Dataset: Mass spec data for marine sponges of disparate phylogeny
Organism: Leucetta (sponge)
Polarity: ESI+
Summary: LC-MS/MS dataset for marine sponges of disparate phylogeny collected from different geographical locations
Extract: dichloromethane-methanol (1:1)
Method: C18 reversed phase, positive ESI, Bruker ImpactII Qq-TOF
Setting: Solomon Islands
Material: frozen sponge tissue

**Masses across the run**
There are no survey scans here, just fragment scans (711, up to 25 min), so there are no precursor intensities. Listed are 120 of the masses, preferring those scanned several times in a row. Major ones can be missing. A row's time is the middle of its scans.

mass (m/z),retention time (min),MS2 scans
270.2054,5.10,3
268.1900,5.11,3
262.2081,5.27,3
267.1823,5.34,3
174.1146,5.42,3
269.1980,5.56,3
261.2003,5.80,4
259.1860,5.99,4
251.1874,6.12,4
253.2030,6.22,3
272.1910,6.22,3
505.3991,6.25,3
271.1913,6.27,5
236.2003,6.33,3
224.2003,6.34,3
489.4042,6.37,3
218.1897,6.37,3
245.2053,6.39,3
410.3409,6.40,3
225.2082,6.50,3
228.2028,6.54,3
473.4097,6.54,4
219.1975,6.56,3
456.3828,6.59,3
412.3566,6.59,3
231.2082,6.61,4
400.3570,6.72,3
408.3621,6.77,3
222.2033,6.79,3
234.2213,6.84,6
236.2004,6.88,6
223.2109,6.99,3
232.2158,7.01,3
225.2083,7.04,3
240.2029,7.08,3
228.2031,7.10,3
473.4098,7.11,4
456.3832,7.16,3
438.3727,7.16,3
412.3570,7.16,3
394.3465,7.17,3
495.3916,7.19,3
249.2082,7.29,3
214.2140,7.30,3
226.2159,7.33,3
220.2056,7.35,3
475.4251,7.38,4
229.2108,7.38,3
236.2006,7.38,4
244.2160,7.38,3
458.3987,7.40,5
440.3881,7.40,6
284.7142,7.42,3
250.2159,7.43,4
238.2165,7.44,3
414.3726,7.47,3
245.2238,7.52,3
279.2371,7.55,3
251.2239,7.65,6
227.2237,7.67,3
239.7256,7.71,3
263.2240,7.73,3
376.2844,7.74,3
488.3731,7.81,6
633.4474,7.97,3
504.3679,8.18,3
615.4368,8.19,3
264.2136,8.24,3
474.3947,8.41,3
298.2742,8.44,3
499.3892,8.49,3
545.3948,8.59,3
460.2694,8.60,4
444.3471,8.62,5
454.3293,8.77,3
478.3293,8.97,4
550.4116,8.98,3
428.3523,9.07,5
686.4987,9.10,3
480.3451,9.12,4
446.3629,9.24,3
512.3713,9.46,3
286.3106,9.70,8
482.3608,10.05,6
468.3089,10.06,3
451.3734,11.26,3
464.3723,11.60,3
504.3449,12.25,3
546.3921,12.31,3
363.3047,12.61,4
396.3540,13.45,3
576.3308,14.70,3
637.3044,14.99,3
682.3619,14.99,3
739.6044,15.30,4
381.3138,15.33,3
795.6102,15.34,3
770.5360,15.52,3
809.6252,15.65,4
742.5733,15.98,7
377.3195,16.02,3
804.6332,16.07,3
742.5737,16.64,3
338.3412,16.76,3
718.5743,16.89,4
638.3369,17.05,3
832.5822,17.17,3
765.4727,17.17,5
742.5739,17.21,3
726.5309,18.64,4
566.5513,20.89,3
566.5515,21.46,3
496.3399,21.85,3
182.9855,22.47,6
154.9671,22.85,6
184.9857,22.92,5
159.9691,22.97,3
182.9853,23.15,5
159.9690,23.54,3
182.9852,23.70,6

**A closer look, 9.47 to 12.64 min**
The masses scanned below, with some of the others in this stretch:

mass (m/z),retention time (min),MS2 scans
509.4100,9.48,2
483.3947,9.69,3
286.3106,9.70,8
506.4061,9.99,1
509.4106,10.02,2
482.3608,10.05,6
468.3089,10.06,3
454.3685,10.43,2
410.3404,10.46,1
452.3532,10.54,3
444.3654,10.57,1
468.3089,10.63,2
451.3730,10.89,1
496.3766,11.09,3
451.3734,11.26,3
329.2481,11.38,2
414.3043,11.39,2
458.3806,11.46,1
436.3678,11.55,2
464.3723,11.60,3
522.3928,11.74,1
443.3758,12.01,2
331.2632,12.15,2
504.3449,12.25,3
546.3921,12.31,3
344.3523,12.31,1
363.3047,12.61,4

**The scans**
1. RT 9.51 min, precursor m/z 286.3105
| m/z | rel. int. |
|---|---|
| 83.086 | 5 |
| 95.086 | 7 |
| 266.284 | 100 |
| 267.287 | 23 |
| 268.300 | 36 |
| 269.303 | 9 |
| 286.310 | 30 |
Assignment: Likely formula C18H39NO ([M+H]+, ion C18H40NO+).

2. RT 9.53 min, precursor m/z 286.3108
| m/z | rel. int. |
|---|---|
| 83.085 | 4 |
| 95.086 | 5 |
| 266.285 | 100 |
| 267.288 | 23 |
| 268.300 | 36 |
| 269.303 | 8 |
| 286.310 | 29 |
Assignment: Likely formula C18H39NO ([M+H]+, ion C18H40NO+).

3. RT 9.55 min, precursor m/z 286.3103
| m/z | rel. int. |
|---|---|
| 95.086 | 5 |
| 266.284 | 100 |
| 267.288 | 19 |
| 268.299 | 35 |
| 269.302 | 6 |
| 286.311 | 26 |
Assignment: Likely formula C18H39NO ([M+H]+, ion C18H40NO+).

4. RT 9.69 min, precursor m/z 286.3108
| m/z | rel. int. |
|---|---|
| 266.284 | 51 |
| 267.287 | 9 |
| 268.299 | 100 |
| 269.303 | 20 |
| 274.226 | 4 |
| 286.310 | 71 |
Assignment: Tentatively the lipid SPB 18:0;O (C18H39NO, [M+H]+).
Peak assignments:
  268.299 C18H38N+ (loss of H2O)
  286.310 C18H40NO+ precursor

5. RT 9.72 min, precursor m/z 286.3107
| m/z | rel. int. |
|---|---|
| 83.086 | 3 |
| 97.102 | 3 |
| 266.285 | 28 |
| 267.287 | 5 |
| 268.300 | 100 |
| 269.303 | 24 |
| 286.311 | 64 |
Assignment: Tentatively 1-aminooctadecan-4-ol, CCCCCCCCCCCCCCC(O)CCCN or a related isomer (C18H39NO, [M+H]+).
Peak assignments:
  268.300 C18H38N+ (loss of H2O)
  286.311 C18H40NO+ precursor

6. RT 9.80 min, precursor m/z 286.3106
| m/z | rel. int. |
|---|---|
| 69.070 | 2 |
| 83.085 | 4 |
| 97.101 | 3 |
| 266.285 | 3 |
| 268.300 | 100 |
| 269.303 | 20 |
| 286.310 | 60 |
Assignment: Tentatively 1-aminooctadecan-4-ol, CCCCCCCCCCCCCCC(O)CCCN or a related isomer (C18H39NO, [M+H]+).
Peak assignments:
  83.085 C6H11+
  268.300 C18H38N+ (loss of H2O)
  286.310 C18H40NO+ precursor

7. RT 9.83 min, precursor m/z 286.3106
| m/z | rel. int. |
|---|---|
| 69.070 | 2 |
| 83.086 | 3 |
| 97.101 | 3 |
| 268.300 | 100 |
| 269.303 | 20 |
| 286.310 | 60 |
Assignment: Tentatively 1-aminooctadecan-4-ol, CCCCCCCCCCCCCCC(O)CCCN or a related isomer (C18H39NO, [M+H]+).
Peak assignments:
  268.300 C18H38N+ (loss of H2O)
  286.310 C18H40NO+ precursor

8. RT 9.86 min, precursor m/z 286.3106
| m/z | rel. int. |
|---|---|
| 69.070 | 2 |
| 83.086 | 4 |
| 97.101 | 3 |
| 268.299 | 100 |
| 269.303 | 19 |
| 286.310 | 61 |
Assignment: Tentatively 1-aminooctadecan-4-ol, CCCCCCCCCCCCCCC(O)CCCN or a related isomer (C18H39NO, [M+H]+).
Peak assignments:
  268.299 C18H38N+ (loss of H2O)
  286.310 C18H40NO+ precursor

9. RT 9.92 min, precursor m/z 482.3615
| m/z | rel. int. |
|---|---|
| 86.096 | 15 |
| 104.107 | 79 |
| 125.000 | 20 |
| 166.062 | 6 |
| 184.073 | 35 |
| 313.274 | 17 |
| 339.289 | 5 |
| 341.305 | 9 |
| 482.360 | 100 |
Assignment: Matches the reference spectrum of LPC O-16:0: C24H52NO6P, ion [M+H]+.
Peak assignments:
  86.096 C5H12N+
  104.107 C5H14NO+
  125.000 C2H6O4P+
  166.062 C5H13NO3P+
  184.073 C5H15NO4P+
  482.360 C24H53NO6P+ precursor

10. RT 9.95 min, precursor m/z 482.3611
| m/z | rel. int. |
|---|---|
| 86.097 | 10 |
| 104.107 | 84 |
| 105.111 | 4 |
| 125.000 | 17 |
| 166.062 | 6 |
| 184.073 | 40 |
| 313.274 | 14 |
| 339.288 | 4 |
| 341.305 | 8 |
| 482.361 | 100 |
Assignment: Tentatively the lipid LPC O-16:0 (C24H52NO6P, [M+H]+).
Peak assignments:
  86.097 C5H12N+
  104.107 C5H14NO+
  125.000 C2H6O4P+
  166.062 C5H13NO3P+
  184.073 C5H15NO4P+
  313.274 C19H37O3+
  339.288 C21H39O3+
  341.305 C21H41O3+
  482.361 C24H53NO6P+ precursor

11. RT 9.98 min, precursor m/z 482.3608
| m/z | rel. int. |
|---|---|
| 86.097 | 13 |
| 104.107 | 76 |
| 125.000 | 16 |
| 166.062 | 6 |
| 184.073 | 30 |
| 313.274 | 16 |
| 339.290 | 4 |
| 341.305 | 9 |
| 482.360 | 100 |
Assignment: Tentatively the lipid LPC O-16:0 (C24H52NO6P, [M+H]+).
Peak assignments:
  86.097 C5H12N+
  104.107 C5H14NO+
  125.000 C2H6O4P+
  166.062 C5H13NO3P+
  184.073 C5H15NO4P+
  313.274 C19H37O3+
  339.290 C21H39O3+
  341.305 C21H41O3+
  482.360 C24H53NO6P+ precursor

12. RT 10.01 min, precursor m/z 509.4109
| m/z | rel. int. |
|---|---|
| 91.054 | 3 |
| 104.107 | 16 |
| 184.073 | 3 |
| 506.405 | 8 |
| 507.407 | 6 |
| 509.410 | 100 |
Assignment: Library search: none. Formula: undetermined. Small ions: 104.107 C5H14NO+, 91.054 C7H7+. Commonly read as 104.107 (choline), 91.054 (benzyl or tropylium), though other structures fit.

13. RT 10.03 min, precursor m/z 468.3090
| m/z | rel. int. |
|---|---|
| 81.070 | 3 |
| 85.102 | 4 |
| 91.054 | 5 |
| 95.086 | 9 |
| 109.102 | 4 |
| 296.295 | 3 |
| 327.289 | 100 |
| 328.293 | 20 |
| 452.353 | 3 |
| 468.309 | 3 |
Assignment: Fragments are those of a lysophosphatidylethanolamine. Mass fits LPE 17:0, C22H46NO7P, as [M+H]+.
Peak assignments:
  91.054 C7H7+
  95.086 C7H11+
  109.102 C8H13+
  327.289 C20H39O3+ (loss of C2H8NO4P)
  468.309 C22H47NO7P+ precursor

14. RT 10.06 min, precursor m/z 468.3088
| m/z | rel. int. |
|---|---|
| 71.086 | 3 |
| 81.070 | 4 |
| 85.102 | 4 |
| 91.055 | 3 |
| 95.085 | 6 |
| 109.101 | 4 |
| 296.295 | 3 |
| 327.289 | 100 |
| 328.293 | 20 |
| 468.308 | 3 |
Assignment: Fragments are those of a lysophosphatidylethanolamine. Mass fits LPE 17:0, C22H46NO7P, as [M+H]+.
Peak assignments:
  95.085 C7H11+
  327.289 C20H39O3+ (loss of C2H8NO4P)
  468.308 C22H47NO7P+ precursor

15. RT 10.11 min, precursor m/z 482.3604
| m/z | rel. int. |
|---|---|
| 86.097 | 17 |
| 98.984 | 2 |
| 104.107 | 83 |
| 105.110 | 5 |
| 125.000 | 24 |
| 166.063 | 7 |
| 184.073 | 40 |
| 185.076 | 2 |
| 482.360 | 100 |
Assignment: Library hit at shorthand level: LPC O-16:0 | C24H52NO6P | [M+H]+.
Peak assignments:
  86.097 C5H12N+
  98.984 H4O4P+
  104.107 C5H14NO+
  125.000 C2H6O4P+
  166.063 C5H13NO3P+
  184.073 C5H15NO4P+
  482.360 C24H53NO6P+ precursor

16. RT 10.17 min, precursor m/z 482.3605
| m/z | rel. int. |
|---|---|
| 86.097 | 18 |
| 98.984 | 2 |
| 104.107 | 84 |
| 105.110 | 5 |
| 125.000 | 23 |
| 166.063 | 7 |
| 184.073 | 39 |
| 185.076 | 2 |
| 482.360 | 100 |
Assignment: C24H52NO6P, seen as [M+H]+: LPC O-16:0.
Peak assignments:
  86.097 C5H12N+
  98.984 H4O4P+
  104.107 C5H14NO+
  125.000 C2H6O4P+
  166.063 C5H13NO3P+
  184.073 C5H15NO4P+
  482.360 C24H53NO6P+ precursor

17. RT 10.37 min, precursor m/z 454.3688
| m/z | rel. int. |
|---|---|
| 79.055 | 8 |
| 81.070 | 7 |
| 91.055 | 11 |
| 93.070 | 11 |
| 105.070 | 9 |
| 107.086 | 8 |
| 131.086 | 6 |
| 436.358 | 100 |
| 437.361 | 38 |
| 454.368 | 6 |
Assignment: Ion formula C30H48NO2+; adduct and structure open.
Possible structures for C30H47NO2 [M+H]+ (probability):
  CCCCCC1CC2C3NCCCC3CC34C(O)C5C=CC6CC5(C)CC(O)(C6)C3CC24C1: 14%
  CCCCC(C)CC(O)C=CC1C(O)CC2C=C(CCCCCNCc3ccccc3)CC21: 3%
  none of these: 83%
Peak assignments:
  79.055 C6H7+
  81.070 C6H9+
  91.055 C7H7+
  93.070 C7H9+
  105.070 C8H9+
  107.086 C8H11+
  436.358 C30H46NO+ (loss of H2O)
  454.368 C30H48NO2+ precursor

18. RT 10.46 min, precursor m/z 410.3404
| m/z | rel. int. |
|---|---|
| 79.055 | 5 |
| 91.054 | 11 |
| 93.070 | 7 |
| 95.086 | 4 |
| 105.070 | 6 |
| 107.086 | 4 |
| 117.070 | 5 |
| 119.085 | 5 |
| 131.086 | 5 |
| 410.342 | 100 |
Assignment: Best ion formula, uncertain: C28H44NO+.
Peak assignments:
  79.055 C6H7+
  91.054 C7H7+
  93.070 C7H9+
  95.086 C7H11+
  105.070 C8H9+
  107.086 C8H11+
  117.070 C9H9+
  119.085 C9H11+
  410.342 C28H44NO+ precursor

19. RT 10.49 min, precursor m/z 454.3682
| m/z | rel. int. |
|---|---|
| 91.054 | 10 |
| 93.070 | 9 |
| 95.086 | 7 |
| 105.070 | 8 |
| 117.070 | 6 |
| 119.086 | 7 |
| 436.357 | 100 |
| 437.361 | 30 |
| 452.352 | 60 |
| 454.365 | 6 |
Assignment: Ion formula C30H48NO2+; adduct and structure open.
Possible structures for C30H47NO2 [M+H]+ (probability):
  CCCCCC1CC2C3NCCCC3CC34C(O)C5C=CC6CC5(C)CC(O)(C6)C3CC24C1: 14%
  CCCCC(C)CC(O)C=CC1C(O)CC2C=C(CCCCCNCc3ccccc3)CC21: 3%
  none of these: 83%
Peak assignments:
  91.054 C7H7+
  93.070 C7H9+
  95.086 C7H11+
  105.070 C8H9+
  117.070 C9H9+
  119.086 C9H11+
  436.357 C30H46NO+ (loss of H2O)
  454.365 C30H48NO2+ precursor

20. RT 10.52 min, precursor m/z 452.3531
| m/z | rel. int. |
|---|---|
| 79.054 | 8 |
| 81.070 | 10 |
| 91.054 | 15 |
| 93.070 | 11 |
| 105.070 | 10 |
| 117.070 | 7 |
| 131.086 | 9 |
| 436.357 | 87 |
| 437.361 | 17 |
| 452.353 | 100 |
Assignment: Best ion formula, uncertain: C30H46NO2+.

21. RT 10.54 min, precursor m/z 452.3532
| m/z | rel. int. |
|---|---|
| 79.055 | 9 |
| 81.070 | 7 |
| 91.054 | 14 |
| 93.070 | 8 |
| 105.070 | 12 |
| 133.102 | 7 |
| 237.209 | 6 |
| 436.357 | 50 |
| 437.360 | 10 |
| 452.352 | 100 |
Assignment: Best ion formula, uncertain: C30H46NO2+.
Peak assignments:
  79.055 C6H7+
  81.070 C6H9+
  91.054 C7H7+
  93.070 C7H9+
  105.070 C8H9+
  452.352 C30H46NO2+ precursor

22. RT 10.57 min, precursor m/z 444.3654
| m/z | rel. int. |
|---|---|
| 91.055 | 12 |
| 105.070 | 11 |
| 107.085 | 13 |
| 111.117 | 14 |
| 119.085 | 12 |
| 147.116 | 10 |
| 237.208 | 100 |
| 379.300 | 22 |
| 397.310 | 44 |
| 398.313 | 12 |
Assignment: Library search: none. Formula: undetermined. Small ions: 119.085 C9H11+, 111.117 C8H15+, 107.085 C8H11+, 105.070 C8H9+, 91.055 C7H7+.

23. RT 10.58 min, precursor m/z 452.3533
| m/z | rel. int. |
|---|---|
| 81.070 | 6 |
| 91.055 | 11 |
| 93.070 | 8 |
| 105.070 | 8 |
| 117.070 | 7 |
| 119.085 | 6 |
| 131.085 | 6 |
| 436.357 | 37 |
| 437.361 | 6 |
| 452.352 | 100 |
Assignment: Best ion formula, uncertain: C30H46NO2+.
Possible structures for C30H45NO2 [M+H]+ (probability):
  CCC=CCC=CCC=CCC=CCC=CCCCCCCCCC(=O)c1ccc(CO)[nH]1: 13%
  C=C1C=C2C3(CCC(CC(CO)CC4=CCN=C4)C3)CC(CCO)C(C)C2(C)C2C1C2(C)C: 5%
  none of these: 82%
Peak assignments:
  81.070 C6H9+
  91.055 C7H7+
  93.070 C7H9+
  105.070 C8H9+
  117.070 C9H9+
  119.085 C9H11+
  452.352 C30H46NO2+ precursor

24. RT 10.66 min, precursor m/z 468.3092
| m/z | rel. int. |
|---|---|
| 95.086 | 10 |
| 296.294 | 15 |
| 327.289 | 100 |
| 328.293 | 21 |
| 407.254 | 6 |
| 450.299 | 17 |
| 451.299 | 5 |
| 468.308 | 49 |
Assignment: lysophosphatidylethanolamine; LPE 17:0; C22H46NO7P; [M+H]+.
Peak assignments:
  95.086 C7H11+
  296.294 C19H38NO+ (loss of C3H9O6P)
  327.289 C20H39O3+ (loss of C2H8NO4P)
  407.254 C20H40O6P+ (loss of C2H7NO)
  450.299 C22H45NO6P+ (loss of H2O)
  468.308 C22H47NO7P+ precursor

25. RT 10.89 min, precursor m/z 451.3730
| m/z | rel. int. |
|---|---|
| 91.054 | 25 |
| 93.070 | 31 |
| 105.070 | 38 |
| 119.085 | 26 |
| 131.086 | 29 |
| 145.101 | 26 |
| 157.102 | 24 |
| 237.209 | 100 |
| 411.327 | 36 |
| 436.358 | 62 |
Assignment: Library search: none. Formula candidates: C27H51N2OS+ 0.11. Small ions: 157.102 C12H13+, 105.070 C8H9+, 93.070 C7H9+, 91.054 C7H7+. Commonly read as 91.054 (benzyl or tropylium), though other structures fit.

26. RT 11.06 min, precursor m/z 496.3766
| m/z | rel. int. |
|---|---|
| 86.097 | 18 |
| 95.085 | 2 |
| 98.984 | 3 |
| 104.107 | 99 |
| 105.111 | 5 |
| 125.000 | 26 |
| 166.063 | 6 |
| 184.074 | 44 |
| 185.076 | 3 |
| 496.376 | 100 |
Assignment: Likely the lipid LPC O-17:0 (C25H54NO6P, [M+H]+).
Peak assignments:
  86.097 C5H12N+
  104.107 C5H14NO+
  125.000 C2H6O4P+
  166.063 C5H13NO3P+
  184.074 C5H15NO4P+
  496.376 C25H55NO6P+ precursor

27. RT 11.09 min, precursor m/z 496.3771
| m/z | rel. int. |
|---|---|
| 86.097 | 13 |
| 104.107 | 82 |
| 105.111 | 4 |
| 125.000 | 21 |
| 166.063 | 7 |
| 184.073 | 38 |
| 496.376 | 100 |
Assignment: Likely the lipid LPC O-17:0 (C25H54NO6P, [M+H]+).
Peak assignments:
  86.097 C5H12N+
  104.107 C5H14NO+
  125.000 C2H6O4P+
  166.063 C5H13NO3P+
  184.073 C5H15NO4P+
  496.376 C25H55NO6P+ precursor

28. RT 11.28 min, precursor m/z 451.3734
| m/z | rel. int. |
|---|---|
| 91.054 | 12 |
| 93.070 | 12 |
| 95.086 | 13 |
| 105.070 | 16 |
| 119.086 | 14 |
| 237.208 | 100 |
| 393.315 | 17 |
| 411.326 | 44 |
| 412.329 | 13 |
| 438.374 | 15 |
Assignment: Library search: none. Formula: undetermined. Small ions: 119.086 C9H11+, 105.070 C8H9+, 95.086 C7H11+, 93.070 C7H9+, 91.054 C7H7+.

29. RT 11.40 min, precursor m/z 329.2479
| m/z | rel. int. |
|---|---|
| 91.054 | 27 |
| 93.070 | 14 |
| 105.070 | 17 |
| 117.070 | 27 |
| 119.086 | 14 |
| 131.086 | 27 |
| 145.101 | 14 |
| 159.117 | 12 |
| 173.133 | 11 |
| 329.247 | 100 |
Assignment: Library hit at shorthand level: FA 22:6 | C22H32O2 | [M+H]+.
Peak assignments:
  91.054 C7H7+
  93.070 C7H9+
  105.070 C8H9+
  117.070 C9H9+
  119.086 C9H11+
  159.117 C12H15+ (loss of C10H18O2)
  173.133 C13H17+ (loss of C9H16O2)
  329.247 C22H33O2+ precursor

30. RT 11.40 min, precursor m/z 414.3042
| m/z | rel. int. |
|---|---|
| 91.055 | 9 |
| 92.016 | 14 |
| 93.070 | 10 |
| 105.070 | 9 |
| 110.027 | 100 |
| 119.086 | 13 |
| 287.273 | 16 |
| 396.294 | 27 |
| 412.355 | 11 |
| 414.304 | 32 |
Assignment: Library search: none. Formula candidates: C23H44NO3S+ 0.68. Top candidate: [M+H]+ of C23H43NO3S. Assuming C23H44NO3S+: peaks explained: 396.294 C23H42NO2S+, 287.273 C21H35+, 119.086 C9H11+, 110.027 C2H8NO2S+, 105.070 C8H9+, 93.070 C7H9+, 92.016 C2H6NOS+, 91.055 C7H7+. Neutral losses: H2O to 396.294.

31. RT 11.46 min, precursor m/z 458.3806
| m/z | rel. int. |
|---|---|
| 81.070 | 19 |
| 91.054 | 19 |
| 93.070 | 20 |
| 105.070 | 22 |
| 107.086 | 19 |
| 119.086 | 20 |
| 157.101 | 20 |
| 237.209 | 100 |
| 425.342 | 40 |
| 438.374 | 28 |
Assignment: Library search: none. Formula: undetermined. Neutral losses: HF to 438.374. Small ions: 157.101 C12H13+, 119.086 C9H11+, 107.086 C8H11+, 105.070 C8H9+, 93.070 C7H9+, 91.054 C7H7+, 81.070 C6H9+. Commonly read as 91.054 (benzyl or tropylium), though other structures fit.

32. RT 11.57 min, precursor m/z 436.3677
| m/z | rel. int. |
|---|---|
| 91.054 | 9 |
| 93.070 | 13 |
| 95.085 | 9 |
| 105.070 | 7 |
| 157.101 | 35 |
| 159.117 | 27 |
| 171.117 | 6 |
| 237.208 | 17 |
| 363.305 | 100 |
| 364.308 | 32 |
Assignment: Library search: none. Formula: undetermined. Small ions: 171.117 C13H15+, 159.117 C12H15+, 157.101 C12H13+, 105.070 C8H9+, 95.085 C7H11+, 93.070 C7H9+, 91.054 C7H7+.

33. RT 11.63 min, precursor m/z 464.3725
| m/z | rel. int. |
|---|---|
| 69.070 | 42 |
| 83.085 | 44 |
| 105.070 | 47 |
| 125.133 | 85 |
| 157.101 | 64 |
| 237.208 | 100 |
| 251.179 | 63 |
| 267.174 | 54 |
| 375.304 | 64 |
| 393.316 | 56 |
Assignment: Ion formula C28H50NO4+; adduct and structure open. Class: Steroids and steroid derivatives.
Peak assignments:
  69.070 C5H9+
  83.085 C6H11+
  105.070 C8H9+
  125.133 C9H17+
  157.101 C12H13+
  251.179 C19H23+
  375.304 C28H39+
  393.316 C28H41O+

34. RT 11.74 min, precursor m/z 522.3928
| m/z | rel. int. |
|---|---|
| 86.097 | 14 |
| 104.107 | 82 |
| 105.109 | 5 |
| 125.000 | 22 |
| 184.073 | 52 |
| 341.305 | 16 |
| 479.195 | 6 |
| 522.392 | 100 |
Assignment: Lipid LPC O-19:1 (C27H56NO6P, [M+H]+); chains and positions are not fixed.
Peak assignments:
  86.097 C5H12N+
  104.107 C5H14NO+
  125.000 C2H6O4P+
  184.073 C5H15NO4P+
  341.305 C21H41O3+ (loss of C6H16NO3P)
  522.392 C27H57NO6P+ precursor

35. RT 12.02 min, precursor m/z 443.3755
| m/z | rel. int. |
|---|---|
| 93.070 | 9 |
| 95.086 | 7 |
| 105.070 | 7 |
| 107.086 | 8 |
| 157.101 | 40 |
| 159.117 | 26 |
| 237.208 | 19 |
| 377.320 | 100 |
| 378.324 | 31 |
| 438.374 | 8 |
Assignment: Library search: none. Formula: undetermined. Small ions: 159.117 C12H15+, 157.101 C12H13+, 107.086 C8H11+, 105.070 C8H9+, 95.086 C7H11+, 93.070 C7H9+.

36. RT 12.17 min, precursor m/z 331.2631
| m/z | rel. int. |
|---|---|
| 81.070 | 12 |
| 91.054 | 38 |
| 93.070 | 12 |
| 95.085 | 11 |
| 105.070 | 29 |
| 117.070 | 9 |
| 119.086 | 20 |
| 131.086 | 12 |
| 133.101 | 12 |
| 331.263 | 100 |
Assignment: Likely formula C22H34O2 ([M+H]+, ion C22H35O2+).
Peak assignments:
  81.070 C6H9+
  91.054 C7H7+
  93.070 C7H9+
  95.085 C7H11+
  105.070 C8H9+
  117.070 C9H9+
  119.086 C9H11+
  331.263 C22H35O2+ precursor

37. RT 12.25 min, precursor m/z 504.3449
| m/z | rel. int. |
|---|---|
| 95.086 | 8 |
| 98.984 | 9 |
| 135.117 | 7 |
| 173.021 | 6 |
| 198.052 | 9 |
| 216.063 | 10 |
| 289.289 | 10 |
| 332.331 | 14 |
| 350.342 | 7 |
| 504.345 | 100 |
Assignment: Tentatively the lipid LPE O-21:3 (C26H50NO6P, [M+H]+).
Peak assignments:
  95.086 C7H11+
  98.984 H4O4P+
  135.117 C10H15+
  173.021 C3H10O6P+
  198.052 C5H13NO5P+
  216.063 C5H15NO6P+
  289.289 C21H37+
  332.331 C23H42N+ (loss of C3H9O6P)
  350.342 C23H44NO+ (loss of C3H7O5P)
  504.345 C26H51NO6P+ precursor

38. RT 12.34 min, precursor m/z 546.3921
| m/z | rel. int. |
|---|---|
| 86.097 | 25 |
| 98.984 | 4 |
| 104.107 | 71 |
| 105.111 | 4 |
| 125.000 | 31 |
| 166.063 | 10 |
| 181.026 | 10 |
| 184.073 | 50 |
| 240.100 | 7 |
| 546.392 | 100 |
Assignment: Tentatively the lipid LPC O-21:3 (C29H56NO6P, [M+H]+).
Peak assignments:
  86.097 C5H12N+
  98.984 H4O4P+
  104.107 C5H14NO+
  125.000 C2H6O4P+
  166.063 C5H13NO3P+
  181.026 C5H10O5P+
  184.073 C5H15NO4P+
  546.392 C29H57NO6P+ precursor

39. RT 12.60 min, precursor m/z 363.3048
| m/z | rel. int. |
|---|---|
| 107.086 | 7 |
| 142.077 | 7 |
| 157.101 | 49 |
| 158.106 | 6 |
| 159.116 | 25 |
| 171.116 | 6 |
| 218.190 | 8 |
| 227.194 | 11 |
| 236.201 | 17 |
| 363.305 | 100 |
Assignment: Best ion formula, uncertain: C27H39+. A better scan would help confirm this.
Possible structures for C27H42O2 [M+H-2H2O]+ (probability):
  CC(C)=CCCC(C)C1CCC2C3=CC=C4CC(O)CC(O)C4(C)C3CCC21C: 13%
  CC(C)=CCCC(C)C1CCC2C(C=CC3=C(C)C(O)CC(O)C3)=CCCC21C: 4%
  none of these: 83%
Peak assignments:
  107.086 C8H11+
  157.101 C12H13+
  159.116 C12H15+
  171.116 C13H15+ (loss of C14H24)
  363.305 C27H39+ precursor

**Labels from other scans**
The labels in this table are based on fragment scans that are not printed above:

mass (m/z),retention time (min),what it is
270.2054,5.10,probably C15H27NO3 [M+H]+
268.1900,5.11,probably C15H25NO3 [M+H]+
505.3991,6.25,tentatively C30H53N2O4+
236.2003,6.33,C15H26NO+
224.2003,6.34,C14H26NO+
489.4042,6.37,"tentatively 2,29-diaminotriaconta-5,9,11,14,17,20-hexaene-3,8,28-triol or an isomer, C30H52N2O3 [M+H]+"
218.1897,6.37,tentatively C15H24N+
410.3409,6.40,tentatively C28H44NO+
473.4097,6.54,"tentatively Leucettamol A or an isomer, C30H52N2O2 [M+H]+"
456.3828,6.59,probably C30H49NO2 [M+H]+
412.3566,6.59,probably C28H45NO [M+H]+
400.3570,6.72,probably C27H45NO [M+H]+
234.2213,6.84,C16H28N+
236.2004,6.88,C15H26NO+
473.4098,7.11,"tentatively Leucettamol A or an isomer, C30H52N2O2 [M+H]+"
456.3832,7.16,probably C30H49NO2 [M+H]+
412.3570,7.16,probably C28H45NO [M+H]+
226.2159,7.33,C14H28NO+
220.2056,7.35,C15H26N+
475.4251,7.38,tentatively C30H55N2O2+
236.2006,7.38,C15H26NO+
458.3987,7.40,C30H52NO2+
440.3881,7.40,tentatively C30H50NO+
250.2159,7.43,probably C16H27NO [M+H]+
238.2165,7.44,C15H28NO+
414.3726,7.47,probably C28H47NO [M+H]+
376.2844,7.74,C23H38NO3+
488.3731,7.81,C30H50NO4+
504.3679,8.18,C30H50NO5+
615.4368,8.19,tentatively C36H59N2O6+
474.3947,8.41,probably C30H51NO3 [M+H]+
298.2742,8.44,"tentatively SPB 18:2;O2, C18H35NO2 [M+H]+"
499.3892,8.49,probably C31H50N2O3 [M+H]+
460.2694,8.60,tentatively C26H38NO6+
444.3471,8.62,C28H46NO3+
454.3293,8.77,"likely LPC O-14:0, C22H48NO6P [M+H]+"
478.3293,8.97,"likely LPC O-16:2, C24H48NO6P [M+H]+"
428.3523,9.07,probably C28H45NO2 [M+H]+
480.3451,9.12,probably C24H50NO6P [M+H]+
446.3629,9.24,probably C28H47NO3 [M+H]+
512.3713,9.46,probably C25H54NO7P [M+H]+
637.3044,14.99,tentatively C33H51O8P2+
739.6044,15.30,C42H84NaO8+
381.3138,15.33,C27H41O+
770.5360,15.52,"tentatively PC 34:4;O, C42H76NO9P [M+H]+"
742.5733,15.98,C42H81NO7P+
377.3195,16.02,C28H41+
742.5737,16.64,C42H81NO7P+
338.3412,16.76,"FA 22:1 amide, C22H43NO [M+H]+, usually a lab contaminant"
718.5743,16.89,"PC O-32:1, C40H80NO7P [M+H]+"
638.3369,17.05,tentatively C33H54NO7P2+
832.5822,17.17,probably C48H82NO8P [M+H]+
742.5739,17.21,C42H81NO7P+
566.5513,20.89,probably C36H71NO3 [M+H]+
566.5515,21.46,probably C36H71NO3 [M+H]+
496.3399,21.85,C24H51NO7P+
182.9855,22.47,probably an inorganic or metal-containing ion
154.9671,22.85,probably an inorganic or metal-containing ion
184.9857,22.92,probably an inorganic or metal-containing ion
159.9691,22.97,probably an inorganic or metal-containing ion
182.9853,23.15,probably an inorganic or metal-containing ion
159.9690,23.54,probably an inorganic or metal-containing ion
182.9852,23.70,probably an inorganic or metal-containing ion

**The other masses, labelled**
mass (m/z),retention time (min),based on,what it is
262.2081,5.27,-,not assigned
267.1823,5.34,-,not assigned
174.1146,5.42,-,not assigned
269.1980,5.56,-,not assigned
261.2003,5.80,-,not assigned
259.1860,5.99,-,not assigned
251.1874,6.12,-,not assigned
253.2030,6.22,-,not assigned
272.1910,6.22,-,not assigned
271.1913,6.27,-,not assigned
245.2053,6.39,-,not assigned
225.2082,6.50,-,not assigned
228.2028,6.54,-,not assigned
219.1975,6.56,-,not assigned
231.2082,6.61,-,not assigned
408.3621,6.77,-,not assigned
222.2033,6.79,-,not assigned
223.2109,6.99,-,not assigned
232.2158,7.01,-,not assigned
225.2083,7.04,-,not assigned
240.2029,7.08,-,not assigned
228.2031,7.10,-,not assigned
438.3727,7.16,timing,probably [M+H-H2O]+ of the molecule that gives 456.3832 (C30H49NO2)
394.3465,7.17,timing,probably [M+H-H2O]+ of the molecule that gives 412.3570 (C28H45NO)
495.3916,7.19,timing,probably [M+Na]+ of the molecule that gives 473.4098 (tentatively Leucettamol A or an isomer)
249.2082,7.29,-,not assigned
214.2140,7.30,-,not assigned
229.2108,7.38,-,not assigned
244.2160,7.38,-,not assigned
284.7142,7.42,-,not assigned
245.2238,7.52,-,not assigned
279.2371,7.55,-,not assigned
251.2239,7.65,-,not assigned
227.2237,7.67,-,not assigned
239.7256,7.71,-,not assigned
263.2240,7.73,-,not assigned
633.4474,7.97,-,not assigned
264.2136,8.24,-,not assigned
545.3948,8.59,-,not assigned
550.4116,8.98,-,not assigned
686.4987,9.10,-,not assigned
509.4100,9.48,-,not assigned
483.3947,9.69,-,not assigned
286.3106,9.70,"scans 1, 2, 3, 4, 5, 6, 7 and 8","tentatively SPB 18:0;O, C18H39NO [M+H]+"
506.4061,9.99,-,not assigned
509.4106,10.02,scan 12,not assigned
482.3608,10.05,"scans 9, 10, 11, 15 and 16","putatively LPC O-16:0, C24H52NO6P [M+H]+"
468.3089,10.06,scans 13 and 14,"LPE 17:0, C22H46NO7P [M+H]+"
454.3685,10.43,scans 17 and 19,C30H48NO2+
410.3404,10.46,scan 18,tentatively C28H44NO+
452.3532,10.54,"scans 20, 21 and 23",tentatively C30H46NO2+
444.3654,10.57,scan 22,not assigned
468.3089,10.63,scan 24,"LPE 17:0, C22H46NO7P [M+H]+"
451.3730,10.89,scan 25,not assigned
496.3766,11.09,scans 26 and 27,"likely LPC O-17:0, C25H54NO6P [M+H]+"
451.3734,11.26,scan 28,not assigned
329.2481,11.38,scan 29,"putatively FA 22:6, C22H32O2 [M+H]+"
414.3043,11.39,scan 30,not assigned
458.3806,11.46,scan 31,not assigned
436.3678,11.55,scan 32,not assigned
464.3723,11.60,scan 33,C28H50NO4+
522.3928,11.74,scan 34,"LPC O-19:1, C27H56NO6P [M+H]+"
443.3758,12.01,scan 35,not assigned
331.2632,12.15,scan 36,probably C22H34O2 [M+H]+
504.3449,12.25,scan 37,"tentatively LPE O-21:3, C26H50NO6P [M+H]+"
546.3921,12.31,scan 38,"tentatively LPC O-21:3, C29H56NO6P [M+H]+"
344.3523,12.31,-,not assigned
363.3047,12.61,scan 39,tentatively C27H39+
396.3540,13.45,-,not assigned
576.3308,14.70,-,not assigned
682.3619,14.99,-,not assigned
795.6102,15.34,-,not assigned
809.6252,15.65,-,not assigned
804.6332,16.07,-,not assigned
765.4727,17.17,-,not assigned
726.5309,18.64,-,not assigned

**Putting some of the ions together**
- At 7.11 min, 2 masses probably come from one molecule, tentatively Leucettamol A or an isomer (C30H52N2O2): 473.4098 [M+H]+ and 495.3916 [M+Na]+.
- At 7.16 min, 2 masses probably come from one molecule, C30H49NO2: 456.3832 [M+H]+ and 438.3727 [M+H-H2O]+.
- At 7.16 min, 2 masses probably come from one molecule, C28H45NO: 412.3570 [M+H]+ and 394.3465 [M+H-H2O]+.